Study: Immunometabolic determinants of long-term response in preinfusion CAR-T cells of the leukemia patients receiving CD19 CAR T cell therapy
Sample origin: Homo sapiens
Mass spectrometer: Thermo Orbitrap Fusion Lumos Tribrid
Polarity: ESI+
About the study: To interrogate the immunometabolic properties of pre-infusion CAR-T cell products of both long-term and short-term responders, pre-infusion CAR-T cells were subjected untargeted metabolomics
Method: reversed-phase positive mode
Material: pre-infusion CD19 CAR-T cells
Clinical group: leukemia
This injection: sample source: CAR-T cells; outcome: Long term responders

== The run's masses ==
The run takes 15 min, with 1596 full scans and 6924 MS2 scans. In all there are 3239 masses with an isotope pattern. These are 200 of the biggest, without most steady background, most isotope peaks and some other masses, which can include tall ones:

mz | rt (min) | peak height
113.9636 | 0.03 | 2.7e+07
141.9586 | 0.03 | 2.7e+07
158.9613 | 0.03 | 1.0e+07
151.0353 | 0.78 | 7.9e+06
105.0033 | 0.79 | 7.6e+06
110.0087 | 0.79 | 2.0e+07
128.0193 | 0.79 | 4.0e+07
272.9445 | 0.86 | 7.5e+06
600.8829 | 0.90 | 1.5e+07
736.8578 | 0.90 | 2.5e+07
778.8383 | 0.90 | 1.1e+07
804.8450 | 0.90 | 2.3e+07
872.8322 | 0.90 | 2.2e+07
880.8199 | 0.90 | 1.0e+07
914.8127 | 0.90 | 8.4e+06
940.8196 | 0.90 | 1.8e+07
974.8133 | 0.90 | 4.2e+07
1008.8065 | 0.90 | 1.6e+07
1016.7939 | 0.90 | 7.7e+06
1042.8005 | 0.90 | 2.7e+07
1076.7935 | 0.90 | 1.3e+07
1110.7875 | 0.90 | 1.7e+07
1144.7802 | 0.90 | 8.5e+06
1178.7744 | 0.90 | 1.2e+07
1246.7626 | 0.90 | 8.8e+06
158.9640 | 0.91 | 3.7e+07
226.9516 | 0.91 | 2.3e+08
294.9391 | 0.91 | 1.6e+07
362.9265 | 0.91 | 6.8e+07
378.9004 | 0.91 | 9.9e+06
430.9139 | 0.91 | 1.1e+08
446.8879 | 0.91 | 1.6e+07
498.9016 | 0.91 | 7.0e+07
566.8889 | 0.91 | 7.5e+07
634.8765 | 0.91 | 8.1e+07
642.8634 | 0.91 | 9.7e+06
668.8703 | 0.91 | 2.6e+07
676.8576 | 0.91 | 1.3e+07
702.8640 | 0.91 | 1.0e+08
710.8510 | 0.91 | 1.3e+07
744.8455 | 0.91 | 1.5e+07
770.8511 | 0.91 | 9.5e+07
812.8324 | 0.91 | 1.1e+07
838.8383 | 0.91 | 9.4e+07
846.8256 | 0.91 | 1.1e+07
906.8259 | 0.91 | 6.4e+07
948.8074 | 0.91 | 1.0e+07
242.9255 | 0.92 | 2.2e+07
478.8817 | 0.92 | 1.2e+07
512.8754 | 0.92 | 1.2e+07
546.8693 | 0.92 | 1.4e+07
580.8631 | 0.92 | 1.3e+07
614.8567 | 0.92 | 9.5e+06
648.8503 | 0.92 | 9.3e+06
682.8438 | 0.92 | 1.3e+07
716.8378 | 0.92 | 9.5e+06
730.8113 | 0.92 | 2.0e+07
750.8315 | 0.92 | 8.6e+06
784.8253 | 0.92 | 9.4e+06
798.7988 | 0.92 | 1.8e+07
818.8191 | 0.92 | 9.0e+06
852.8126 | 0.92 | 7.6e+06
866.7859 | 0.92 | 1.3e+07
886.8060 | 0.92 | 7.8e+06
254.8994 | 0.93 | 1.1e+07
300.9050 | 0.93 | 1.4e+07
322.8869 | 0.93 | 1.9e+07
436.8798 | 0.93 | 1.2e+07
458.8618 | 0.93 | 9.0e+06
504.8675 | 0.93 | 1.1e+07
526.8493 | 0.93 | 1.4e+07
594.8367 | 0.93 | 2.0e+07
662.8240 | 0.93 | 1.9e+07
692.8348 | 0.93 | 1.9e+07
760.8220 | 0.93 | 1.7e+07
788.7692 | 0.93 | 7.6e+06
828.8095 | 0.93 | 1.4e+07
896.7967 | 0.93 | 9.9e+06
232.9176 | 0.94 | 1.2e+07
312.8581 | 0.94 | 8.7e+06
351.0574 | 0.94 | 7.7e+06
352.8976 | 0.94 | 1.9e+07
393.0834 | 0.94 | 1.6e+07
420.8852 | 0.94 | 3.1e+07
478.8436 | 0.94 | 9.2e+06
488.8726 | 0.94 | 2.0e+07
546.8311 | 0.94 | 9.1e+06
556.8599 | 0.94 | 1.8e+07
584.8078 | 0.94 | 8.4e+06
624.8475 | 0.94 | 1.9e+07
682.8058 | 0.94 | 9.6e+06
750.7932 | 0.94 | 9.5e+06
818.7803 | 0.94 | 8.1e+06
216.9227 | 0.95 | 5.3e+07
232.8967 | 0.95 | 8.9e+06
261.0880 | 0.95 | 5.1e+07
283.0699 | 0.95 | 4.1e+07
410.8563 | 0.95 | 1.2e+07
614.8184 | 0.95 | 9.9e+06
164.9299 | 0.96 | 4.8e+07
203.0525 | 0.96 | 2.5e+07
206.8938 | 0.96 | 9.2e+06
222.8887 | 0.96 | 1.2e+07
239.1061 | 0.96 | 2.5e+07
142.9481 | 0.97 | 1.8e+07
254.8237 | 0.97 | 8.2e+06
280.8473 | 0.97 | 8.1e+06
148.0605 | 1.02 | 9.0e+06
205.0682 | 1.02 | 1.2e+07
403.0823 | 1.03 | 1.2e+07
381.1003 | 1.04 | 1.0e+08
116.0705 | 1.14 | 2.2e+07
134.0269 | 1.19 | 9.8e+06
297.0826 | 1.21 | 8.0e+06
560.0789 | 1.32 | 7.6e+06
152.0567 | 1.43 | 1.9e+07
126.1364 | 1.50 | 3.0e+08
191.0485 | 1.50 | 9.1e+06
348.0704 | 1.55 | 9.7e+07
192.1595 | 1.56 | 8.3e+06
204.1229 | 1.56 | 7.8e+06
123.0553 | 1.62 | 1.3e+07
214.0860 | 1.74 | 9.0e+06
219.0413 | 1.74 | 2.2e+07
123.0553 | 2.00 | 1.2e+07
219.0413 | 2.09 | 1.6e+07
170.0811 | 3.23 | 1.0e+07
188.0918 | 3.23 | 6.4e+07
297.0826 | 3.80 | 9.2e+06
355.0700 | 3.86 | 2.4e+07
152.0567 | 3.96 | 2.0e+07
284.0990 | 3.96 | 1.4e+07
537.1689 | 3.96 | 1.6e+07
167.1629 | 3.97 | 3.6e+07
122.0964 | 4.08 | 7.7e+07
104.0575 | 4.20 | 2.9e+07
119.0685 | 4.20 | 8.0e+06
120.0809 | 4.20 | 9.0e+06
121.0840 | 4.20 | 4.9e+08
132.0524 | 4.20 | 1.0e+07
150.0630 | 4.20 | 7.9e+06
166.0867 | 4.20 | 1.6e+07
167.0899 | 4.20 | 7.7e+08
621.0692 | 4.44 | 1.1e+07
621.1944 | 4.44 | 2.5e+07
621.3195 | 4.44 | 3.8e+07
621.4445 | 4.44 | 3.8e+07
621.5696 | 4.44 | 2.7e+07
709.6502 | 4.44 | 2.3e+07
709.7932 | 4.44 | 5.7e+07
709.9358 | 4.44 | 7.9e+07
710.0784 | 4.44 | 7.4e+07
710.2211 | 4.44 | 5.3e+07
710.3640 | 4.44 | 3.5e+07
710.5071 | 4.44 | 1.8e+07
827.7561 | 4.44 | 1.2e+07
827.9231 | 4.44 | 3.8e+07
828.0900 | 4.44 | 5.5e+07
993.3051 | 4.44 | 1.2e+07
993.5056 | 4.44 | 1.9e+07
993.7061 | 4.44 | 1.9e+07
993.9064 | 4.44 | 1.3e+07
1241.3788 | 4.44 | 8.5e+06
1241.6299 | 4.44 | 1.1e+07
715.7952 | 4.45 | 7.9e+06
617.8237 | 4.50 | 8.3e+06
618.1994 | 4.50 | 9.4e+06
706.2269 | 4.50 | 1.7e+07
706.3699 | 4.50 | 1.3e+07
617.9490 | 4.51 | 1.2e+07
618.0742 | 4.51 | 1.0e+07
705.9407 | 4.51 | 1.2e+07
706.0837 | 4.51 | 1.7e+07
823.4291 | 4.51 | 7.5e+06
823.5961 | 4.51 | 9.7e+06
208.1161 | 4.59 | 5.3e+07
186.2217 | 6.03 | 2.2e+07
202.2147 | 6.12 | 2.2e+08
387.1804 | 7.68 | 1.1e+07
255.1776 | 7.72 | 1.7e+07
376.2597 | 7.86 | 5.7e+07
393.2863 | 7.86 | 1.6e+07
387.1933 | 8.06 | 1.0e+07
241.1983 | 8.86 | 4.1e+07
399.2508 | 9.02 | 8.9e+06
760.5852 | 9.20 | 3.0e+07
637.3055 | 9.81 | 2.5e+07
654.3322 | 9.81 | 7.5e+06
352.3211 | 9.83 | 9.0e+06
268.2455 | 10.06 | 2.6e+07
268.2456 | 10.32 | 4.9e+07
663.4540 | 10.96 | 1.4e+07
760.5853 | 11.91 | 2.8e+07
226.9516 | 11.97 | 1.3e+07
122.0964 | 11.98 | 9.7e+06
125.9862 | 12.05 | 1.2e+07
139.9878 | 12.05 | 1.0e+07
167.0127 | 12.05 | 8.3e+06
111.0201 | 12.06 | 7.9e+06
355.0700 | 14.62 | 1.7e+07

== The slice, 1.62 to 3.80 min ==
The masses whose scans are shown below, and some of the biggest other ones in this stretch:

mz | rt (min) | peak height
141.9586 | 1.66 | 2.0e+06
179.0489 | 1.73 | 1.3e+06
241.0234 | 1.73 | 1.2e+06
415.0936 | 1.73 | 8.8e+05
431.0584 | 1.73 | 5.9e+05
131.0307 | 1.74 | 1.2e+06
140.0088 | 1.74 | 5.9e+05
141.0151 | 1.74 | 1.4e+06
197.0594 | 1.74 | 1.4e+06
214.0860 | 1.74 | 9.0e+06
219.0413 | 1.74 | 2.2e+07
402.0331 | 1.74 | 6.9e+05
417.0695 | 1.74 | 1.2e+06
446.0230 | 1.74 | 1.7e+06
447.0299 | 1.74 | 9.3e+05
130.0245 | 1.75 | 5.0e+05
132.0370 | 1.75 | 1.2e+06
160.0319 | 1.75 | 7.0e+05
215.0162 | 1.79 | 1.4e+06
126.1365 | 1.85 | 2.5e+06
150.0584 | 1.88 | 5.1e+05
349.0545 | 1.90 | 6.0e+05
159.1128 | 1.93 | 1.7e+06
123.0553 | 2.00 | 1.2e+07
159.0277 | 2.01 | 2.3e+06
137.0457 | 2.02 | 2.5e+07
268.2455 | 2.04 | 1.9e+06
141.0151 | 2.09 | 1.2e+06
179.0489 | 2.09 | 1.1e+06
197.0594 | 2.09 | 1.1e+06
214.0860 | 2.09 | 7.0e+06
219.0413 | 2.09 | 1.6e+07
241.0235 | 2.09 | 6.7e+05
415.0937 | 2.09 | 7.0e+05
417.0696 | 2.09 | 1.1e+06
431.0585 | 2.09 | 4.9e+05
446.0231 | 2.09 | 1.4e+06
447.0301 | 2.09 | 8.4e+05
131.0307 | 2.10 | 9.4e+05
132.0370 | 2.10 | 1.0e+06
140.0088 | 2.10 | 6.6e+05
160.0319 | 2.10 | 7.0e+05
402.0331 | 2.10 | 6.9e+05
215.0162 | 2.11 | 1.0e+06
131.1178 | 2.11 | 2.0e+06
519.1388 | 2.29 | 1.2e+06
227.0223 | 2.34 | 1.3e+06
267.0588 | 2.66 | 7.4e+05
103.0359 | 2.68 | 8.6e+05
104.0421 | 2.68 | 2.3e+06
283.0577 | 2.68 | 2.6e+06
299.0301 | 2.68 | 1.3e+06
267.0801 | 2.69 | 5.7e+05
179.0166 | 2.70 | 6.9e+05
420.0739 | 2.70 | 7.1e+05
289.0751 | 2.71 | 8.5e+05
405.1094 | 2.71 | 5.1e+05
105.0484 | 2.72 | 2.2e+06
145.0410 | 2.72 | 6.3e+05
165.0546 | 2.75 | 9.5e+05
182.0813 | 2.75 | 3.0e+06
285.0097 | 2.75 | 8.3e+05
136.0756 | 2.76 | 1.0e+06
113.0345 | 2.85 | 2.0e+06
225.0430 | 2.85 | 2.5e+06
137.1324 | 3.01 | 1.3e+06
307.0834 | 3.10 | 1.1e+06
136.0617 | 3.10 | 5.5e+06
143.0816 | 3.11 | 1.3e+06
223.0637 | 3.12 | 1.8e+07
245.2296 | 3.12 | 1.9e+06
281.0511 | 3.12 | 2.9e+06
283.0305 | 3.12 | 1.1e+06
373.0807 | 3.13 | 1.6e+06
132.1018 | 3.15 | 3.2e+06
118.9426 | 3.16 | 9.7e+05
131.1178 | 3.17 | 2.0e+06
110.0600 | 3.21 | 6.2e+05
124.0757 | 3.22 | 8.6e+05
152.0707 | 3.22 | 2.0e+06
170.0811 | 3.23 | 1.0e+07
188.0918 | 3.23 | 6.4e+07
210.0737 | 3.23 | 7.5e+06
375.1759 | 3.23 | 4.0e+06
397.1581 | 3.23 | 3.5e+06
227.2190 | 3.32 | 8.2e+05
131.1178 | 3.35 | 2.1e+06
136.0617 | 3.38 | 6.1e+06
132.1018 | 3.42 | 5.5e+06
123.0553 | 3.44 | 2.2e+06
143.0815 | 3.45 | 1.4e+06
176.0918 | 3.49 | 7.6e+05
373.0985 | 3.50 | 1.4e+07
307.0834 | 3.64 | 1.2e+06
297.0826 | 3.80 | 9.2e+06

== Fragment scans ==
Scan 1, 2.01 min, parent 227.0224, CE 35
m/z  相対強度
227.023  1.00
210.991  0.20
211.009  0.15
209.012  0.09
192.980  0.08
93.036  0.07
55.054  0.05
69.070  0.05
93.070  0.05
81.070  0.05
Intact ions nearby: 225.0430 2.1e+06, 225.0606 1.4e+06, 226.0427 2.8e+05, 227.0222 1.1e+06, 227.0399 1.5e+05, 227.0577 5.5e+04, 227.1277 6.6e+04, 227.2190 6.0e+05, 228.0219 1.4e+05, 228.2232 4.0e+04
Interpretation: Losses from the precursor: H2O to 209.012. Fragments with one fitting formula: 69.070 C5H9+, 55.054 C4H7+.

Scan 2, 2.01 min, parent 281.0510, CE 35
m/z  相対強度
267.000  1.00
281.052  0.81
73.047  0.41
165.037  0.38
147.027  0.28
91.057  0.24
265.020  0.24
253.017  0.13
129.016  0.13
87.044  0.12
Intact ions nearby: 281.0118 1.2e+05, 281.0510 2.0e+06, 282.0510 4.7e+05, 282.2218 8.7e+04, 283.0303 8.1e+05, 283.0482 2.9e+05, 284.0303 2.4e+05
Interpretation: Reads as siloxane background ion. Confidence 0.95.

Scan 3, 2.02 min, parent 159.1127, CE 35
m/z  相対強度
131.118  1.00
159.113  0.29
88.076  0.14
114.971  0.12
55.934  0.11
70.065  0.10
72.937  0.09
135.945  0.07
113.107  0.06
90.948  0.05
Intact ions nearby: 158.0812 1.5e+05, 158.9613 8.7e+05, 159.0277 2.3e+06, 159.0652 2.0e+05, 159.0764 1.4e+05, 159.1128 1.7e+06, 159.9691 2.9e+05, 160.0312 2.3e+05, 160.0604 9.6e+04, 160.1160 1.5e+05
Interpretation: Tentatively 4-(2-hydroxyethyl)piperazine-1-carbaldehyde, O=CN1CCN(CCO)CC1 or a related isomer (C7H14N2O2, [M+H]+). Confidence 0.52. The spectrum may be mixed.
Candidates for C7H14N2O2 [M+H]+, with the chance of each:
  0.42 4-(2-hydroxyethyl)piperazine-1-carbaldehyde, O=CN1CCN(CCO)CC1
  0.03 2-(2-hydroxyethyl)piperazine-1-carbaldehyde, O=CN1CCNCC1CCO
  0.55 other
Peak formulas, by exact mass:
  159.113: C7H15N2O2+ (precursor)
  131.118: C6H15N2O+ loss of CO
  113.107: C6H13N2+ loss of CH2O2
  88.076: C4H10NO+ loss of C3H5NO
  70.065: C4H8N+ loss of C3H7NO2

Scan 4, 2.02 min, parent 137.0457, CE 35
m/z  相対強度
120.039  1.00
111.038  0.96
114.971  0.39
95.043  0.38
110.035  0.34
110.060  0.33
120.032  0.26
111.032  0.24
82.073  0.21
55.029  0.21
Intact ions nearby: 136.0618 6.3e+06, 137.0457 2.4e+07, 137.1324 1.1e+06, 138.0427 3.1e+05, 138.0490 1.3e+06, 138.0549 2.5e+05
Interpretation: The ion is C5H5N4O+. A better scan would help confirm this. Some main peaks are unassigned, so the spectrum may be mixed.

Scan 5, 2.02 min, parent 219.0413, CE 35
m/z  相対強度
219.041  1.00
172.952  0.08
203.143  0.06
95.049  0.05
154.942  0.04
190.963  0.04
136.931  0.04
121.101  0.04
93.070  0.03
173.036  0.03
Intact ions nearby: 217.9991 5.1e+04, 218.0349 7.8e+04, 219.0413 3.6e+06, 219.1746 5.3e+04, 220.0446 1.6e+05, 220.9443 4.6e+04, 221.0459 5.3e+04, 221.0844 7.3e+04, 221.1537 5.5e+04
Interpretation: Losses from the precursor: CH2O2 to 173.036. Fragments with one fitting formula: 95.049 C6H7O+, 93.070 C7H9+.

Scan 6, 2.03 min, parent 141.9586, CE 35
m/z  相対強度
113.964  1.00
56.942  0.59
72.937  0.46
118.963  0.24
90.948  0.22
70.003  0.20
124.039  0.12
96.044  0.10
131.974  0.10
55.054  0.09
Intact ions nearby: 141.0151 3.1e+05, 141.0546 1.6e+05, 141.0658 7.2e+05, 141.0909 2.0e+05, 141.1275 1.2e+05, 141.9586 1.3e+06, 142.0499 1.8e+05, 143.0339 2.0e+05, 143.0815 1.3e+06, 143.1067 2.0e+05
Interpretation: Likely iron adduct ion: FeC3H4NO2+. Confidence 0.97.

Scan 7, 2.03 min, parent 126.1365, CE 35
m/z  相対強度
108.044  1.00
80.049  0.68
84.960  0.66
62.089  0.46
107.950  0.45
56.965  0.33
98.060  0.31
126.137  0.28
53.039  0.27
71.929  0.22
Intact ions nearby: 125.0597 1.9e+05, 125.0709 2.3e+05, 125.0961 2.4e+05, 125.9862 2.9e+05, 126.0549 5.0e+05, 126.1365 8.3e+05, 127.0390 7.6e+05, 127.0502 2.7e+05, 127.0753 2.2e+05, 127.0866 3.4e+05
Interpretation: No confident match or formula. The spectrum may be mixed.

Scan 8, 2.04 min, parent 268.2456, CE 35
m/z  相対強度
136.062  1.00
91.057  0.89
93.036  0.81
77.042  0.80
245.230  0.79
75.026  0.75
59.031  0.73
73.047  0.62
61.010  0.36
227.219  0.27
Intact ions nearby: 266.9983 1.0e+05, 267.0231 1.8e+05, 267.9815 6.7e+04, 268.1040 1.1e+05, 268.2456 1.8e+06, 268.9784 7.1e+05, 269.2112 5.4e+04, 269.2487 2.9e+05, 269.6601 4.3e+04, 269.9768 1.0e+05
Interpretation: No annotation.

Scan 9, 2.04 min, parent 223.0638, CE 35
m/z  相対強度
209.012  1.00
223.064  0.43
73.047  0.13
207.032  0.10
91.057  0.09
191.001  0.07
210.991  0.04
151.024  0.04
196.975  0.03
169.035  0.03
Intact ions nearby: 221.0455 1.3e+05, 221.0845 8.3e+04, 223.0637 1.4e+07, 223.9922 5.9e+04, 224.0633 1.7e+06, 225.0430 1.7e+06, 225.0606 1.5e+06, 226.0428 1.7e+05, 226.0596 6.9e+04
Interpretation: Reads as metal adduct ion. Confidence 0.55.

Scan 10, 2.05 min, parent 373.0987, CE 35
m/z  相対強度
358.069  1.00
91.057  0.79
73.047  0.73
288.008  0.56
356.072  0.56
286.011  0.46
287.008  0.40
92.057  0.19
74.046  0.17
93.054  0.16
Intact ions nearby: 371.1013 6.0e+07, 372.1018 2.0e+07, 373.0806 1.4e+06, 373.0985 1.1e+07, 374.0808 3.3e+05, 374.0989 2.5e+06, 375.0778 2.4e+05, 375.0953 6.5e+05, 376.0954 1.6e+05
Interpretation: Reads as siloxane background ion. A better scan would help confirm this. Confidence 0.93.

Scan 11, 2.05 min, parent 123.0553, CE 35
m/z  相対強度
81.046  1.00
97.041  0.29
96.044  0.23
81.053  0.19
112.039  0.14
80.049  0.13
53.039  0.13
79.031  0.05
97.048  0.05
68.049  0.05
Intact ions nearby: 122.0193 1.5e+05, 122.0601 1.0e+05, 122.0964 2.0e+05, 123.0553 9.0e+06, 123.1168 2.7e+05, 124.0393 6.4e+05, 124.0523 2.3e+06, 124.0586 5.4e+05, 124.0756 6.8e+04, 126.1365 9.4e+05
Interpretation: The ion is C6H7N2O+. Some main peaks are unassigned, so the spectrum may be mixed.

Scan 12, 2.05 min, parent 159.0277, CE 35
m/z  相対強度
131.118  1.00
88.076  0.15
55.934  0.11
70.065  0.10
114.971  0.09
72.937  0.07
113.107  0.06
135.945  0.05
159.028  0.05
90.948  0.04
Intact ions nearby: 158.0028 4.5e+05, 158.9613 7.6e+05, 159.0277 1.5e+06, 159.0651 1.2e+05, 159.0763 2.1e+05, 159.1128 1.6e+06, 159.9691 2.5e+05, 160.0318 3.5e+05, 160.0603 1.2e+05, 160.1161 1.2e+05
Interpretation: Unassigned. The spectrum may be mixed.

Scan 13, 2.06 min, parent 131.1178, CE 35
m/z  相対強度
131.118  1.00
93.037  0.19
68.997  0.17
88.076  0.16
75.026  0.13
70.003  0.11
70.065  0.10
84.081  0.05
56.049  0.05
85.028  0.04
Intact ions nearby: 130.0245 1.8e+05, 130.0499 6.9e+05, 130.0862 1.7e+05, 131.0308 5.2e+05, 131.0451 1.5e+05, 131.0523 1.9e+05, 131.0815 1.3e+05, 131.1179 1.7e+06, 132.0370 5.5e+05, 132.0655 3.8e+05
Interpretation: The ion is C6H15N2O+. Possibly formed in the source.

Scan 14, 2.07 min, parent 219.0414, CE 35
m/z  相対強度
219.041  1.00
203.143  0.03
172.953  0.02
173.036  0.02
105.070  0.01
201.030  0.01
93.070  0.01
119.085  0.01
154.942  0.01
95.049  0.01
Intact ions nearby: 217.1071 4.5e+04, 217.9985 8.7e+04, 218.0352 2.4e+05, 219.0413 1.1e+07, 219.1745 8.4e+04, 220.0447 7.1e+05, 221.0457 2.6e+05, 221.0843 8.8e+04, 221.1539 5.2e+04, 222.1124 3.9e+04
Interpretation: Losses from the precursor: H2O to 201.030, CH2O2 to 173.036. Fragments with one fitting formula: 105.070 C8H9+, 95.049 C6H7O+, 93.070 C7H9+.

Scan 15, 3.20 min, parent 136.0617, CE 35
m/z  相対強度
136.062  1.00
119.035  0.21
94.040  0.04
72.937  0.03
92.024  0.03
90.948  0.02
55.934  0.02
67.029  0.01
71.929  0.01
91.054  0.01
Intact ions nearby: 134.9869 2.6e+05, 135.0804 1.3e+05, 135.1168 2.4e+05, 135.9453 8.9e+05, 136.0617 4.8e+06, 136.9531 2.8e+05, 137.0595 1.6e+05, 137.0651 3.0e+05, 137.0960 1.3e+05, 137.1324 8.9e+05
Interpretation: The ion is C5H6N5+. Confidence 1.00. Class: Imidazopyrimidines.
Peak formulas, by exact mass:
  136.062: C5H6N5+ (precursor)
  119.035: C5H3N4+ loss of NH3
  94.040: C4H4N3+ loss of CH2N2
  92.024: C4H2N3+ loss of CH4N2
  67.029: C3H3N2+ loss of C2H3N3

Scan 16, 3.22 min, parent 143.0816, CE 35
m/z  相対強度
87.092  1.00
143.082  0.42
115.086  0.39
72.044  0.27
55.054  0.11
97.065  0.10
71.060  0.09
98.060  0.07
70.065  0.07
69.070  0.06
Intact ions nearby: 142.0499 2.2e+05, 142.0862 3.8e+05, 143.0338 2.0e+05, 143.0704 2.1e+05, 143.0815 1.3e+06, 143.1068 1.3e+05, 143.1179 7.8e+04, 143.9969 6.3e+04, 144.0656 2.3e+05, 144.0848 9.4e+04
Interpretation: The ion is C6H11N2O2+. Confidence 0.99.
Peak formulas, by exact mass:
  143.082: C6H11N2O2+ (precursor)
  115.086: C5H11N2O+ loss of CO
  98.060: C5H8NO+ loss of CH3NO
  87.092: C4H11N2+ loss of C2O2
  72.044: C3H6NO+ loss of C3H5NO
  71.060: C3H7N2+ loss of C3H4O2
  70.065: C4H8N+ loss of C2H3NO2
  69.070: C5H9+ loss of CH2N2O2
  55.054: C4H7+ loss of C2H4N2O2

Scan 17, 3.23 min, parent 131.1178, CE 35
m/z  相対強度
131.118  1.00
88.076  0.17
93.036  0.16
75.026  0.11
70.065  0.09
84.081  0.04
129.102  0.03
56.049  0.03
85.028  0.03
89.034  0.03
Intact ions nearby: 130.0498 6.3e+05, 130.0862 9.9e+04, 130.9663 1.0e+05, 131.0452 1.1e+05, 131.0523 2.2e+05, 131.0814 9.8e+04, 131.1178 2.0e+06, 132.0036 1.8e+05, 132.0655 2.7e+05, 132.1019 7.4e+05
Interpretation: The ion is C6H15N2O+. Confidence 1.00. Class: Diazinanes. Possibly formed in the source.
Peak formulas, by exact mass:
  131.118: C6H15N2O+ (precursor)
  88.076: C4H10NO+ loss of C2H5N
  84.081: C5H10N+ loss of CH5NO
  70.065: C4H8N+ loss of C2H7NO
  56.049: C3H6N+ loss of C3H9NO

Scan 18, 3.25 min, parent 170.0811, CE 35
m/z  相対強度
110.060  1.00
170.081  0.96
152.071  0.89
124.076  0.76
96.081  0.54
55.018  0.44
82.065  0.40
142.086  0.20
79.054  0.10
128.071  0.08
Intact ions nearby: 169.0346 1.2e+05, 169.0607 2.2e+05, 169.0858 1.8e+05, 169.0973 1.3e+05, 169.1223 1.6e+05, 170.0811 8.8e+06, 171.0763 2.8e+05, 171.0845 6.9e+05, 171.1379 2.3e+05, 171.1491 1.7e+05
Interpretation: The ion is C8H12NO3+. Confidence 1.00.
Peak formulas, by exact mass:
  170.081: C8H12NO3+ (precursor)
  152.071: C8H10NO2+ loss of H2O
  142.086: C7H12NO2+ loss of CO
  128.071: C6H10NO2+ loss of C2H2O
  124.076: C7H10NO+ loss of CH2O2
  110.060: C6H8NO+ loss of C2H4O2
  96.081: C6H10N+ loss of C2H2O3
  82.065: C5H8N+ loss of C3H4O3
  79.054: C6H7+ loss of C2H5NO3
  55.018: C3H3O+

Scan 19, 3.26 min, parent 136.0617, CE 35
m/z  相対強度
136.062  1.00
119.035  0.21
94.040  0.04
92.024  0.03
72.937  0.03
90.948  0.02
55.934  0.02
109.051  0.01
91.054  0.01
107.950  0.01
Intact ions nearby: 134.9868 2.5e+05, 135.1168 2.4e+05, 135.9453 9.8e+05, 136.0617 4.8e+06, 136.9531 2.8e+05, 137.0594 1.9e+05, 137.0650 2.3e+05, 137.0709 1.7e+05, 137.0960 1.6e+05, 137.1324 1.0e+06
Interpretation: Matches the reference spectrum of Adenine. Formula C5H5N5, ion [M+H]+, structure n1cnc2[nH]cnc2c1N. Isomers are not excluded. Class: Organoheterocyclic compounds / Imidazopyrimidines.
Peak formulas, by exact mass:
  136.062: C5H6N5+ (precursor)
  119.035: C5H3N4+ loss of NH3
  109.051: C4H5N4+ loss of HCN
  94.040: C4H4N3+ loss of CH2N2
  92.024: C4H2N3+ loss of CH4N2

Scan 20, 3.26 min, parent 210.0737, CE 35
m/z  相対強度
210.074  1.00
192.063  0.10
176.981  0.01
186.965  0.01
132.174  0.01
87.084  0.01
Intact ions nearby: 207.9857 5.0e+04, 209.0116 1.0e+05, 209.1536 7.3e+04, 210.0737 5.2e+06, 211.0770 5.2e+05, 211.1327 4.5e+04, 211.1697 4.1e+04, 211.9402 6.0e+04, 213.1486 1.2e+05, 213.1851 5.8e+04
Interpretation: The ion is C8H13NNaO4+. Confidence 0.94.
Peak formulas, by exact mass:
  210.074: C8H13NNaO4+ (precursor)
  192.063: C8H11NNaO3+ loss of H2O

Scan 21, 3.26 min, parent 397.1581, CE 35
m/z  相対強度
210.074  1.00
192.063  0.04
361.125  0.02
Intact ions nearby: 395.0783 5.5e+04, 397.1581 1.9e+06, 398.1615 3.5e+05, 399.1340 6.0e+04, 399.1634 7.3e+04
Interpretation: Elutes with scan 20, and together they fit one molecule, C8H13NO4, as [M+Na]+ there and [2M+Na]+ here. That would make the ion C16H26N2NaO8+.
Peak formulas, by exact mass:
  210.074: C8H13NNaO4+

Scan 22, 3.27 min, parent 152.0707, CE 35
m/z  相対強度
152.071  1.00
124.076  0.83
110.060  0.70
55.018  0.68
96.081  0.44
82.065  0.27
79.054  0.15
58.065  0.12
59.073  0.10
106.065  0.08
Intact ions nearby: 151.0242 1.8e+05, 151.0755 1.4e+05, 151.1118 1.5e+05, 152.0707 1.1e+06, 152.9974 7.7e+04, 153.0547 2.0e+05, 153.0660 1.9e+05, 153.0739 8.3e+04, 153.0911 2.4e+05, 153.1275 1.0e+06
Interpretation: Comes out with scan 18, whose fragments include this mass, so it may be a piece formed before the scan. From this scan alone: The ion is C8H10NO2+. Possibly formed in the source. Confidence 0.99.
Peak formulas, by exact mass:
  152.071: C8H10NO2+ (precursor)
  124.076: C7H10NO+ loss of CO
  110.060: C6H8NO+ loss of C2H2O
  106.065: C7H8N+ loss of CH2O2
  96.081: C6H10N+ loss of C2O2
  82.065: C5H8N+ loss of C3H2O2
  79.054: C6H7+ loss of C2H3NO2
  55.018: C3H3O+ loss of C5H7NO

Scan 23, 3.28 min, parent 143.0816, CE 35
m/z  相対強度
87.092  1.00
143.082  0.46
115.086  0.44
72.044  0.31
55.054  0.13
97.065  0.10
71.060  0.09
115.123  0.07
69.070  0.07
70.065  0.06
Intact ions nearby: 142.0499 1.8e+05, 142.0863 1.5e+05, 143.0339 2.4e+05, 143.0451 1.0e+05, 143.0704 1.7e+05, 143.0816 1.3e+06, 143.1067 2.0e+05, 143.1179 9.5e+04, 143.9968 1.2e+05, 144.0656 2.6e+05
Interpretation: The ion is C6H11N2O2+. Confidence 0.99.
Peak formulas, by exact mass:
  143.082: C6H11N2O2+ (precursor)
  115.086: C5H11N2O+ loss of CO
  87.092: C4H11N2+ loss of C2O2
  72.044: C3H6NO+ loss of C3H5NO
  71.060: C3H7N2+ loss of C3H4O2
  70.065: C4H8N+ loss of C2H3NO2
  69.070: C5H9+ loss of CH2N2O2
  55.054: C4H7+ loss of C2H4N2O2

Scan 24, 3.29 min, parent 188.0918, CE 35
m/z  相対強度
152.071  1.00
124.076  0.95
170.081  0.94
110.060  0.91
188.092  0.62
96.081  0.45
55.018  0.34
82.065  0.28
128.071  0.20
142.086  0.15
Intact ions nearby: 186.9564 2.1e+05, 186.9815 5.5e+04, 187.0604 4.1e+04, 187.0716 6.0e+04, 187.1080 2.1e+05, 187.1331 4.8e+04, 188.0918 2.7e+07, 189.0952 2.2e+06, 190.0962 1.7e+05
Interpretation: Appears at about the same time as scan 20, and together they fit one molecule, C8H13NO4, as [M+Na]+ there and [M+H]+ here. The ion is then C8H14NO4+.
Peak formulas, by exact mass:
  188.092: C8H14NO4+ (precursor)
  170.081: C8H12NO3+ loss of H2O
  152.071: C8H10NO2+ loss of 2 H2O
  142.086: C7H12NO2+ loss of CH2O2
  128.071: C6H10NO2+ loss of C2H4O2
  124.076: C7H10NO+ loss of CH2O2 + H2O
  110.060: C6H8NO+ loss of C2H6O3
  96.081: C6H10N+ loss of C2H4O4
  82.065: C5H8N+
  55.018: C3H3O+

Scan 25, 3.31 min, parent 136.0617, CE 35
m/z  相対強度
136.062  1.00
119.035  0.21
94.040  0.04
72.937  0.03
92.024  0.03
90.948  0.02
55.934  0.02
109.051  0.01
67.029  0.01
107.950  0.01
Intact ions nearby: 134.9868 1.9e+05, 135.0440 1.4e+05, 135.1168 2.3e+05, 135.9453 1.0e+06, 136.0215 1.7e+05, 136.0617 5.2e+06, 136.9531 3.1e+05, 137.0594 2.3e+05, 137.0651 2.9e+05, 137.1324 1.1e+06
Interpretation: The ion is C5H6N5+. Confidence 1.00. Class: Imidazopyrimidines.
Peak formulas, by exact mass:
  136.062: C5H6N5+ (precursor)
  119.035: C5H3N4+ loss of NH3
  109.051: C4H5N4+ loss of HCN
  94.040: C4H4N3+ loss of CH2N2
  92.024: C4H2N3+ loss of CH4N2
  67.029: C3H3N2+ loss of C2H3N3

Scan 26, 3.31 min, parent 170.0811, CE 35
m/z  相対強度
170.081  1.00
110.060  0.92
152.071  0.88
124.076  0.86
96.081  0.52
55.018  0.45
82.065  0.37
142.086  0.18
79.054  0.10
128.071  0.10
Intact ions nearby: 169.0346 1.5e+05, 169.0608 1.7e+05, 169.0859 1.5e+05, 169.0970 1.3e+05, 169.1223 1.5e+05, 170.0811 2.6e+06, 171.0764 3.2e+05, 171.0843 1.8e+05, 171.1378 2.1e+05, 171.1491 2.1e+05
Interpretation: The ion is C8H12NO3+. Confidence 1.00.
Peak formulas, by exact mass:
  170.081: C8H12NO3+ (precursor)
  152.071: C8H10NO2+ loss of H2O
  142.086: C7H12NO2+ loss of CO
  128.071: C6H10NO2+ loss of C2H2O
  124.076: C7H10NO+ loss of CH2O2
  110.060: C6H8NO+ loss of C2H4O2
  96.081: C6H10N+ loss of C2H2O3
  82.065: C5H8N+ loss of C3H4O3
  79.054: C6H7+ loss of C2H5NO3
  55.018: C3H3O+

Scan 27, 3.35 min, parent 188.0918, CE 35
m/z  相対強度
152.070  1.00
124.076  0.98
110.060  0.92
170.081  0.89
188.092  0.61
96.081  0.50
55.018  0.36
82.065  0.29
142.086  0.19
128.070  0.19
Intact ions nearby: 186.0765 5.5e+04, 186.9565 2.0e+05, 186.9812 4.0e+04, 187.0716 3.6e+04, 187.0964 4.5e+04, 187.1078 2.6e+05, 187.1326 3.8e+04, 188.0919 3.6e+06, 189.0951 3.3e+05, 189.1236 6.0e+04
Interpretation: Appears at about the same time as scan 20, and together they fit one molecule, C8H13NO4, as [M+Na]+ there and [M+H]+ here. That would make the ion C8H14NO4+.
Candidates for C8H13NO4 [M+H]+, with the chance of each:
  0.11 N=C(CCCC(=O)O)CCC(=O)O (in silico)
  0.89 other
Peak formulas, by exact mass:
  188.092: C8H14NO4+ (precursor)
  170.081: C8H12NO3+ loss of H2O
  152.070: C8H10NO2+ loss of 2 H2O
  142.086: C7H12NO2+ loss of CH2O2
  128.070: C6H10NO2+ loss of C2H4O2
  124.076: C7H10NO+ loss of CH2O2 + H2O
  110.060: C6H8NO+ loss of C2H6O3
  96.081: C6H10N+ loss of C2H4O4
  82.065: C5H8N+
  55.018: C3H3O+

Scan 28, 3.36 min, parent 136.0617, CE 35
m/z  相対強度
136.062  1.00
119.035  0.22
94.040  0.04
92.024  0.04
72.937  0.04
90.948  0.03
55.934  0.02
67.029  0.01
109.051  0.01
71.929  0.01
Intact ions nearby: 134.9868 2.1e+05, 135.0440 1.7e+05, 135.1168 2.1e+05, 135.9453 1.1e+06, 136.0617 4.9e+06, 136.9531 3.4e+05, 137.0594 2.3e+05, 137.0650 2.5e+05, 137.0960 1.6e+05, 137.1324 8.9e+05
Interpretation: The ion is C5H6N5+. Confidence 1.00. Class: Imidazopyrimidines.
Peak formulas, by exact mass:
  136.062: C5H6N5+ (precursor)
  119.035: C5H3N4+ loss of NH3
  109.051: C4H5N4+ loss of HCN
  94.040: C4H4N3+ loss of CH2N2
  92.024: C4H2N3+ loss of CH4N2
  67.029: C3H3N2+ loss of C2H3N3

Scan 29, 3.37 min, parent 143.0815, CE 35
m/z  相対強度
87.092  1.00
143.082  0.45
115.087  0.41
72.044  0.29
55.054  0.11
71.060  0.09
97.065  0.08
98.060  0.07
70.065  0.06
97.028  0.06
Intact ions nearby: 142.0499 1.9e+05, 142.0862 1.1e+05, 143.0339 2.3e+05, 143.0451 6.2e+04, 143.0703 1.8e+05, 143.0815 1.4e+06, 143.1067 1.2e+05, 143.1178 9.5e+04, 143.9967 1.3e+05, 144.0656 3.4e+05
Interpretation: The ion is C6H11N2O2+. Confidence 0.99.
Peak formulas, by exact mass:
  143.082: C6H11N2O2+ (precursor)
  115.087: C5H11N2O+ loss of CO
  98.060: C5H8NO+ loss of CH3NO
  97.028: C5H5O2+ loss of CH6N2
  87.092: C4H11N2+ loss of C2O2
  72.044: C3H6NO+ loss of C3H5NO
  71.060: C3H7N2+ loss of C3H4O2
  70.065: C4H8N+ loss of C2H3NO2
  55.054: C4H7+ loss of C2H4N2O2

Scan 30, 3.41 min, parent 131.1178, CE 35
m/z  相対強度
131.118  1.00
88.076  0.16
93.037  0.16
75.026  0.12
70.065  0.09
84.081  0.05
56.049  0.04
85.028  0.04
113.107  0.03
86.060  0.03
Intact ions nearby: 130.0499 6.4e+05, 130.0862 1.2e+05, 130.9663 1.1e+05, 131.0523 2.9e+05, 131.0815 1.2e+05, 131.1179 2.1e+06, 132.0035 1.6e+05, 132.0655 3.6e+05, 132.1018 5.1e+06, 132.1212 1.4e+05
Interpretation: The ion is C6H15N2O+. Confidence 1.00. Class: Diazinanes. Possibly formed in the source.
Peak formulas, by exact mass:
  131.118: C6H15N2O+ (precursor)
  113.107: C6H13N2+ loss of H2O
  88.076: C4H10NO+ loss of C2H5N
  86.060: C4H8NO+ loss of C2H7N
  84.081: C5H10N+ loss of CH5NO
  70.065: C4H8N+ loss of C2H7NO
  56.049: C3H6N+ loss of C3H9NO

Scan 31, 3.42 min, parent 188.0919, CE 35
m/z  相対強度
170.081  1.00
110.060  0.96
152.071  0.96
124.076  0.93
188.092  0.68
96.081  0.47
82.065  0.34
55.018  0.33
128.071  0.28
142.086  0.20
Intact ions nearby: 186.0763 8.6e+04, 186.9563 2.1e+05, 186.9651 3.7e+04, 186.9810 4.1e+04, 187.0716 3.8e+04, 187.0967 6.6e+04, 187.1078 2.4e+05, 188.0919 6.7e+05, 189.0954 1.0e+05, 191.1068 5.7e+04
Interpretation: Appears at about the same time as scan 20, and the two masses fit one molecule, C8H13NO4, as [M+Na]+ there and [M+H]+ here. So this ion is probably C8H14NO4+.
Candidates for C8H13NO4 [M+H]+, with the chance of each:
  0.11 N=C(CCCC(=O)O)CCC(=O)O (in silico)
  0.89 other
Peak formulas, by exact mass:
  188.092: C8H14NO4+ (precursor)
  170.081: C8H12NO3+ loss of H2O
  152.071: C8H10NO2+ loss of 2 H2O
  142.086: C7H12NO2+ loss of CH2O2
  128.071: C6H10NO2+ loss of C2H4O2
  124.076: C7H10NO+ loss of CH2O2 + H2O
  110.060: C6H8NO+ loss of C2H6O3
  96.081: C6H10N+ loss of C2H4O4
  82.065: C5H8N+
  55.018: C3H3O+

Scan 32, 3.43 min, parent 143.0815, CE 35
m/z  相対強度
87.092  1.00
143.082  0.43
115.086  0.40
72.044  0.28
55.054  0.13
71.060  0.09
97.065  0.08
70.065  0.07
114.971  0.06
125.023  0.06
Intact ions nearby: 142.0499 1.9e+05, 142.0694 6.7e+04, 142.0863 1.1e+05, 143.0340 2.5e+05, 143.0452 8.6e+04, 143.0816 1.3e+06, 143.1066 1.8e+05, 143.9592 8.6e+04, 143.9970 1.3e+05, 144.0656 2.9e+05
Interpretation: The ion is C6H11N2O2+. Confidence 0.99.
Peak formulas, by exact mass:
  143.082: C6H11N2O2+ (precursor)
  115.086: C5H11N2O+ loss of CO
  87.092: C4H11N2+ loss of C2O2
  72.044: C3H6NO+ loss of C3H5NO
  71.060: C3H7N2+ loss of C3H4O2
  70.065: C4H8N+ loss of C2H3NO2
  55.054: C4H7+ loss of C2H4N2O2

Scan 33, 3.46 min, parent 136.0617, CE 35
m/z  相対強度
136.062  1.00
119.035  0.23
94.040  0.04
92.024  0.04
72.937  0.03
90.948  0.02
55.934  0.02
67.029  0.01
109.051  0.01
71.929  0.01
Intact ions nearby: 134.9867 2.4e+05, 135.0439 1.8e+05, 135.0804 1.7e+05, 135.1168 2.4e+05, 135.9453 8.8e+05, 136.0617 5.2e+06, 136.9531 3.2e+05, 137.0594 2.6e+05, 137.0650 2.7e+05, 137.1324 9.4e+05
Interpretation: The ion is C5H6N5+. Confidence 1.00. Class: Imidazopyrimidines.
Peak formulas, by exact mass:
  136.062: C5H6N5+ (precursor)
  119.035: C5H3N4+ loss of NH3
  109.051: C4H5N4+ loss of HCN
  94.040: C4H4N3+ loss of CH2N2
  92.024: C4H2N3+ loss of CH4N2
  67.029: C3H3N2+ loss of C2H3N3

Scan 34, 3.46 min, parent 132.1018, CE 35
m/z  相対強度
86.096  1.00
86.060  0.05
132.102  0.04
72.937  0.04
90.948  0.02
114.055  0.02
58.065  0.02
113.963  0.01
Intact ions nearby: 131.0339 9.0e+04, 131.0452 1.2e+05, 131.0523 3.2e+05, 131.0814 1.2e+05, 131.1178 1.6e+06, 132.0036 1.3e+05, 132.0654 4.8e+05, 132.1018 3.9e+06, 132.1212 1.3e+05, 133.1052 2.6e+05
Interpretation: Ion C6H14NO2+, likely [M+H]+ of C6H13NO2; structure open. Confidence 0.99. Class: Carboxylic acids and derivatives.
Candidates for C6H13NO2 [M+H]+, with the chance of each:
  0.49 Leucine, CC(C)CC(N)C(=O)O
  0.06 Isoleucine, CCC(C)C(N)C(=O)O
  0.45 other
Peak formulas, by exact mass:
  132.102: C6H14NO2+ (precursor)
  86.096: C5H12N+ loss of CH2O2
  86.060: C4H8NO+ loss of C2H6O

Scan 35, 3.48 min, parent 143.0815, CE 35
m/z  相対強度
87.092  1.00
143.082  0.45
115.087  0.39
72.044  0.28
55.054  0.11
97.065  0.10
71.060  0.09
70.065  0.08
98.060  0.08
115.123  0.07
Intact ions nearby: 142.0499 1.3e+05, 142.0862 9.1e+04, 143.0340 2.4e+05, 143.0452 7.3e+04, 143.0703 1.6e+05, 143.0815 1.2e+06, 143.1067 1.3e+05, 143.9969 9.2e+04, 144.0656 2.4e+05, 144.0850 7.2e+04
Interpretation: The ion is C6H11N2O2+. Confidence 0.99.
Candidates for C6H10N2O2 [M+H]+, with the chance of each:
  0.30 piperazine-1,4-dicarbaldehyde, O=CN1CCN(C=O)CC1
  0.06 Cyclo(-Ala-Ala), CC1NC(=O)C(C)NC1=O
  0.04 3-methyl-2-oxopiperazine-1-carbaldehyde, CC1NCCN(C=O)C1=O
  0.03 2-oxo-2-piperazin-1-ylacetaldehyde, O=CC(=O)N1CCNCC1
  0.03 1-ethylpiperazine-2,3-dione, CCN1CCNC(=O)C1=O
  0.54 other
Peak formulas, by exact mass:
  143.082: C6H11N2O2+ (precursor)
  115.087: C5H11N2O+ loss of CO
  98.060: C5H8NO+ loss of CH3NO
  87.092: C4H11N2+ loss of C2O2
  72.044: C3H6NO+ loss of C3H5NO
  71.060: C3H7N2+ loss of C3H4O2
  70.065: C4H8N+ loss of C2H3NO2
  55.054: C4H7+ loss of C2H4N2O2

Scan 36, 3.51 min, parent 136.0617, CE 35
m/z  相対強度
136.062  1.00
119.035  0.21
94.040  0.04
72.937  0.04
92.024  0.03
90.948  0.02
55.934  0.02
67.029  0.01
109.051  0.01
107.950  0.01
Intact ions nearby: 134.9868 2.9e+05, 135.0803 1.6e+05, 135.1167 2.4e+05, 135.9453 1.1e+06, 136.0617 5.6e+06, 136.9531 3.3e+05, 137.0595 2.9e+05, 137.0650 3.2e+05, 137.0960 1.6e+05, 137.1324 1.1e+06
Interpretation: The ion is C5H6N5+. Confidence 1.00. Class: Imidazopyrimidines.
Peak formulas, by exact mass:
  136.062: C5H6N5+ (precursor)
  119.035: C5H3N4+ loss of NH3
  109.051: C4H5N4+ loss of HCN
  94.040: C4H4N3+ loss of CH2N2
  92.024: C4H2N3+ loss of CH4N2
  67.029: C3H3N2+ loss of C2H3N3

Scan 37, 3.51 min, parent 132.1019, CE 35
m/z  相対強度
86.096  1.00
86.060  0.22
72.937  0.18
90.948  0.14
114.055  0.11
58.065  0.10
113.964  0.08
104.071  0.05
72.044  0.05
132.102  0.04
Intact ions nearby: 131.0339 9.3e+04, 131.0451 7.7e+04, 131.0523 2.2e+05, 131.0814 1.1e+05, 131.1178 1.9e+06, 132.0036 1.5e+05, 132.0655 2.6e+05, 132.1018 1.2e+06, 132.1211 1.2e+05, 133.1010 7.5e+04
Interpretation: Ion C6H14NO2+, likely [M+H]+ of C6H13NO2; structure open. Confidence 0.96. Class: Carboxylic acids and derivatives.
Candidates for C6H13NO2 [M+H]+, with the chance of each:
  0.32 Leucine, CC(C)CC(N)C(=O)O
  0.14 Isoleucine, CCC(C)C(N)C(=O)O
  0.54 other
Peak formulas, by exact mass:
  132.102: C6H14NO2+ (precursor)
  104.071: C4H10NO2+ loss of C2H4
  86.096: C5H12N+ loss of CH2O2
  86.060: C4H8NO+ loss of C2H6O
  72.044: C3H6NO+ loss of C3H8O
  58.065: C3H8N+ loss of C3H6O2

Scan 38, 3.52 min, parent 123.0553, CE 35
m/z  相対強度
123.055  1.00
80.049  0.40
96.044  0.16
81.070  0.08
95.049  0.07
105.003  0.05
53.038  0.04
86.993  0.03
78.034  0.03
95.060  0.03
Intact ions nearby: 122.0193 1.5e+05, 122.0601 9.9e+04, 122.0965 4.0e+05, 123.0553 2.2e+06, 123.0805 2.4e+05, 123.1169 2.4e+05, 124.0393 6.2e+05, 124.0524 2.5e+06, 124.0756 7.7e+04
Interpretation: C6H6N2O, [M+H]+: Nicotinamide or an isomer (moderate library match). NC(=O)c1cccnc1 Ambiguous: Isonicotinamide (NC(=O)c1ccncc1) fits too. Belongs to Organoheterocyclic compounds / Pyridines and derivatives.
Peak formulas, by exact mass:
  123.055: C6H7N2O+ (precursor)
  96.044: C5H6NO+ loss of HCN
  80.049: C5H6N+ loss of HNCO
  78.034: C5H4N+ loss of CH3NO
  53.038: C4H5+ loss of C2H2N2O

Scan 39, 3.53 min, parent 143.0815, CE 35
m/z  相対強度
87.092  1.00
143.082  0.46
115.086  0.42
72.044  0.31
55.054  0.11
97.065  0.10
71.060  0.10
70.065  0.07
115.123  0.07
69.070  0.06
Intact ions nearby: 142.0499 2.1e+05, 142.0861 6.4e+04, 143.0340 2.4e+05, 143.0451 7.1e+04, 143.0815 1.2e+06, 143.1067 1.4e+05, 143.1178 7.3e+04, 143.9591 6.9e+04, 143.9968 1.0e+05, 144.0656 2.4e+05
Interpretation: The ion is C6H11N2O2+. Confidence 0.99.
Peak formulas, by exact mass:
  143.082: C6H11N2O2+ (precursor)
  115.086: C5H11N2O+ loss of CO
  87.092: C4H11N2+ loss of C2O2
  72.044: C3H6NO+ loss of C3H5NO
  71.060: C3H7N2+ loss of C3H4O2
  70.065: C4H8N+ loss of C2H3NO2
  69.070: C5H9+ loss of CH2N2O2
  55.054: C4H7+ loss of C2H4N2O2

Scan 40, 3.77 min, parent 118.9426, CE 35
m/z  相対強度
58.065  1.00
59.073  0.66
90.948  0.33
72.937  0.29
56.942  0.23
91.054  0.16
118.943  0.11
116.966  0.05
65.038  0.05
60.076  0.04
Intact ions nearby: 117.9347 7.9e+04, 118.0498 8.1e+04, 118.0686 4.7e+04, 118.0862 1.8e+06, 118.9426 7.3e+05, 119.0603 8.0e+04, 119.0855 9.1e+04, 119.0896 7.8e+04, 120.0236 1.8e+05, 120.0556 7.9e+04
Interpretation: Likely iron adduct ion: FeCH3O3+. A better scan would help confirm this. Confidence 0.95.

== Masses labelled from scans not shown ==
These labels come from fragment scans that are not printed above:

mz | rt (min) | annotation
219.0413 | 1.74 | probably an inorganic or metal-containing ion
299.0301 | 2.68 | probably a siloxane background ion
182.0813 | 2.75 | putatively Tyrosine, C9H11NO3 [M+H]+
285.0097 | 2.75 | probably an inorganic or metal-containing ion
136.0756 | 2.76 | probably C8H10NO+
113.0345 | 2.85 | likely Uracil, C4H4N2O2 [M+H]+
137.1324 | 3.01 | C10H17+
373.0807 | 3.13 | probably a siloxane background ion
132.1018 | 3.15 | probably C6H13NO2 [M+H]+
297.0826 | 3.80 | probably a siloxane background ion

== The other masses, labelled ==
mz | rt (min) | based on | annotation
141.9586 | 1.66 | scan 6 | probably an iron adduct ion
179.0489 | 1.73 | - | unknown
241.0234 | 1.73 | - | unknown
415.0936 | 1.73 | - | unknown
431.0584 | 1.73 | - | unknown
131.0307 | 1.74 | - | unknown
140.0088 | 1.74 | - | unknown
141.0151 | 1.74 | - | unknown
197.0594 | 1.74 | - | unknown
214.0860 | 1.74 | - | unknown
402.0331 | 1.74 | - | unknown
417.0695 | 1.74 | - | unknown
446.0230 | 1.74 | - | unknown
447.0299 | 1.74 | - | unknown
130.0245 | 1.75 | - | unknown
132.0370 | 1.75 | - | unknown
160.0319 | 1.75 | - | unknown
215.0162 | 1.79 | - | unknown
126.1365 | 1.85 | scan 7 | unknown
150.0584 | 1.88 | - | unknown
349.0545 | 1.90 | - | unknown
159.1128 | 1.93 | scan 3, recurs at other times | tentatively 4-(2-hydroxyethyl)piperazine-1-carbaldehyde or an isomer, C7H14N2O2 [M+H]+ (the spectrum may be mixed), usually a lab contaminant (perhaps background, or a peak's tail)
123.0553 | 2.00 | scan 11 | probably C6H7N2O+ (the spectrum may be mixed)
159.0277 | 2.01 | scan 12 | unknown
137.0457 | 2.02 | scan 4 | probably C5H5N4O+ (the spectrum may be mixed)
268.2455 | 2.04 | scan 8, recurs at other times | unknown (perhaps background, or a peak's tail)
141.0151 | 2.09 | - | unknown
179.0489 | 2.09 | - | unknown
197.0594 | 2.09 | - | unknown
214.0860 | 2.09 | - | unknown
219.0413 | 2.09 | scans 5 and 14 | unknown
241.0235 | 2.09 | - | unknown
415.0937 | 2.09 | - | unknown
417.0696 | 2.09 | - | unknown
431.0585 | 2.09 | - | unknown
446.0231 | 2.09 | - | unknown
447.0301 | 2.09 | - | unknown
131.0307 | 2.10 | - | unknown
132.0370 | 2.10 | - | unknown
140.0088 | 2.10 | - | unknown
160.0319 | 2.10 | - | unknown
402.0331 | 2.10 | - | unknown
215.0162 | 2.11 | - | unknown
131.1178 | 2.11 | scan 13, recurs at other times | probably C6H15N2O+ (perhaps background, or a peak's tail)
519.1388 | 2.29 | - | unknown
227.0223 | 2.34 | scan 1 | unknown
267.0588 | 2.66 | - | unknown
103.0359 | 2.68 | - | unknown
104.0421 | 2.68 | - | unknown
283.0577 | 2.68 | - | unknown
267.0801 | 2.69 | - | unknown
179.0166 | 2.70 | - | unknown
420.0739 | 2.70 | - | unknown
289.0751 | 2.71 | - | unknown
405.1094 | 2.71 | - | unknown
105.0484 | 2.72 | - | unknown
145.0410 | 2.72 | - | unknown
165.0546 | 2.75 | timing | probably [M+H-NH3]+ of the molecule that gives 182.0813 (putatively Tyrosine)
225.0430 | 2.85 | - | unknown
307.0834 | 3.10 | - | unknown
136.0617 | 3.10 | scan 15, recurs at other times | C5H6N5+ (perhaps background, or a peak's tail)
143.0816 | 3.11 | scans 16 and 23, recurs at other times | C6H11N2O2+ (perhaps background, or a peak's tail)
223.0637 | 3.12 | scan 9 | probably a metal adduct ion
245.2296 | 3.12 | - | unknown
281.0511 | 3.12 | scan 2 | probably a siloxane background ion
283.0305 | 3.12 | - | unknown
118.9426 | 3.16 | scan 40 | probably an iron adduct ion
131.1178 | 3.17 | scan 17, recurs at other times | C6H15N2O+ (perhaps background, or a peak's tail)
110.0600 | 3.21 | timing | probably an in-source fragment of the molecule that gives 188.0918 (C8H13NO4)
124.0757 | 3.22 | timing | probably an in-source fragment of the molecule that gives 188.0918 (C8H13NO4)
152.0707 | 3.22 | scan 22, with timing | probably [M+H-2H2O]+ of the molecule that gives 188.0918 (C8H13NO4)
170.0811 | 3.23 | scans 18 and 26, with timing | probably [M+H-H2O]+ of the molecule that gives 188.0918 (C8H13NO4)
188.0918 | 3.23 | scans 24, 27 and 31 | probably C8H13NO4 [M+H]+
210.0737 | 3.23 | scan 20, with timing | probably [M+Na]+ of the molecule that gives 188.0918 (C8H13NO4)
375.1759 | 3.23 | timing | probably [2M+H]+ of the molecule that gives 188.0918 (C8H13NO4)
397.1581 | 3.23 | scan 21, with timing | probably [2M+Na]+ of the molecule that gives 188.0918 (C8H13NO4)
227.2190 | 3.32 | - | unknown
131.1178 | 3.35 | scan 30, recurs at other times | C6H15N2O+ (perhaps background, or a peak's tail)
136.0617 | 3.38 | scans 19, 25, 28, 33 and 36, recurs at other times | putatively Adenine, C5H5N5 [M+H]+ (perhaps background, or a peak's tail)
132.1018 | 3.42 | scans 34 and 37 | probably C6H13NO2 [M+H]+
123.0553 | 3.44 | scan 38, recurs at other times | tentatively Nicotinamide or an isomer, C6H6N2O [M+H]+ (perhaps background, or a peak's tail)
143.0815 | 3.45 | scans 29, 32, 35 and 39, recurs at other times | C6H11N2O2+ (perhaps background, or a peak's tail)
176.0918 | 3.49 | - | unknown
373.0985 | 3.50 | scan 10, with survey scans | probably an isotope peak of 371.1013
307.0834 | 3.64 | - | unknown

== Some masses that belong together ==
- At 2.75 min, 2 masses probably come from one molecule, putatively Tyrosine (C9H11NO3): 182.0813 [M+H]+ and 165.0546 [M+H-NH3]+.
- At 3.23 min, 8 masses probably come from one molecule, C8H13NO4: 188.0918 [M+H]+, 210.0737 [M+Na]+, 170.0811 [M+H-H2O]+, 152.0707 [M+H-2H2O]+, 375.1759 [2M+H]+, 397.1581 [2M+Na]+, 110.0600 fragment and 124.0757 fragment.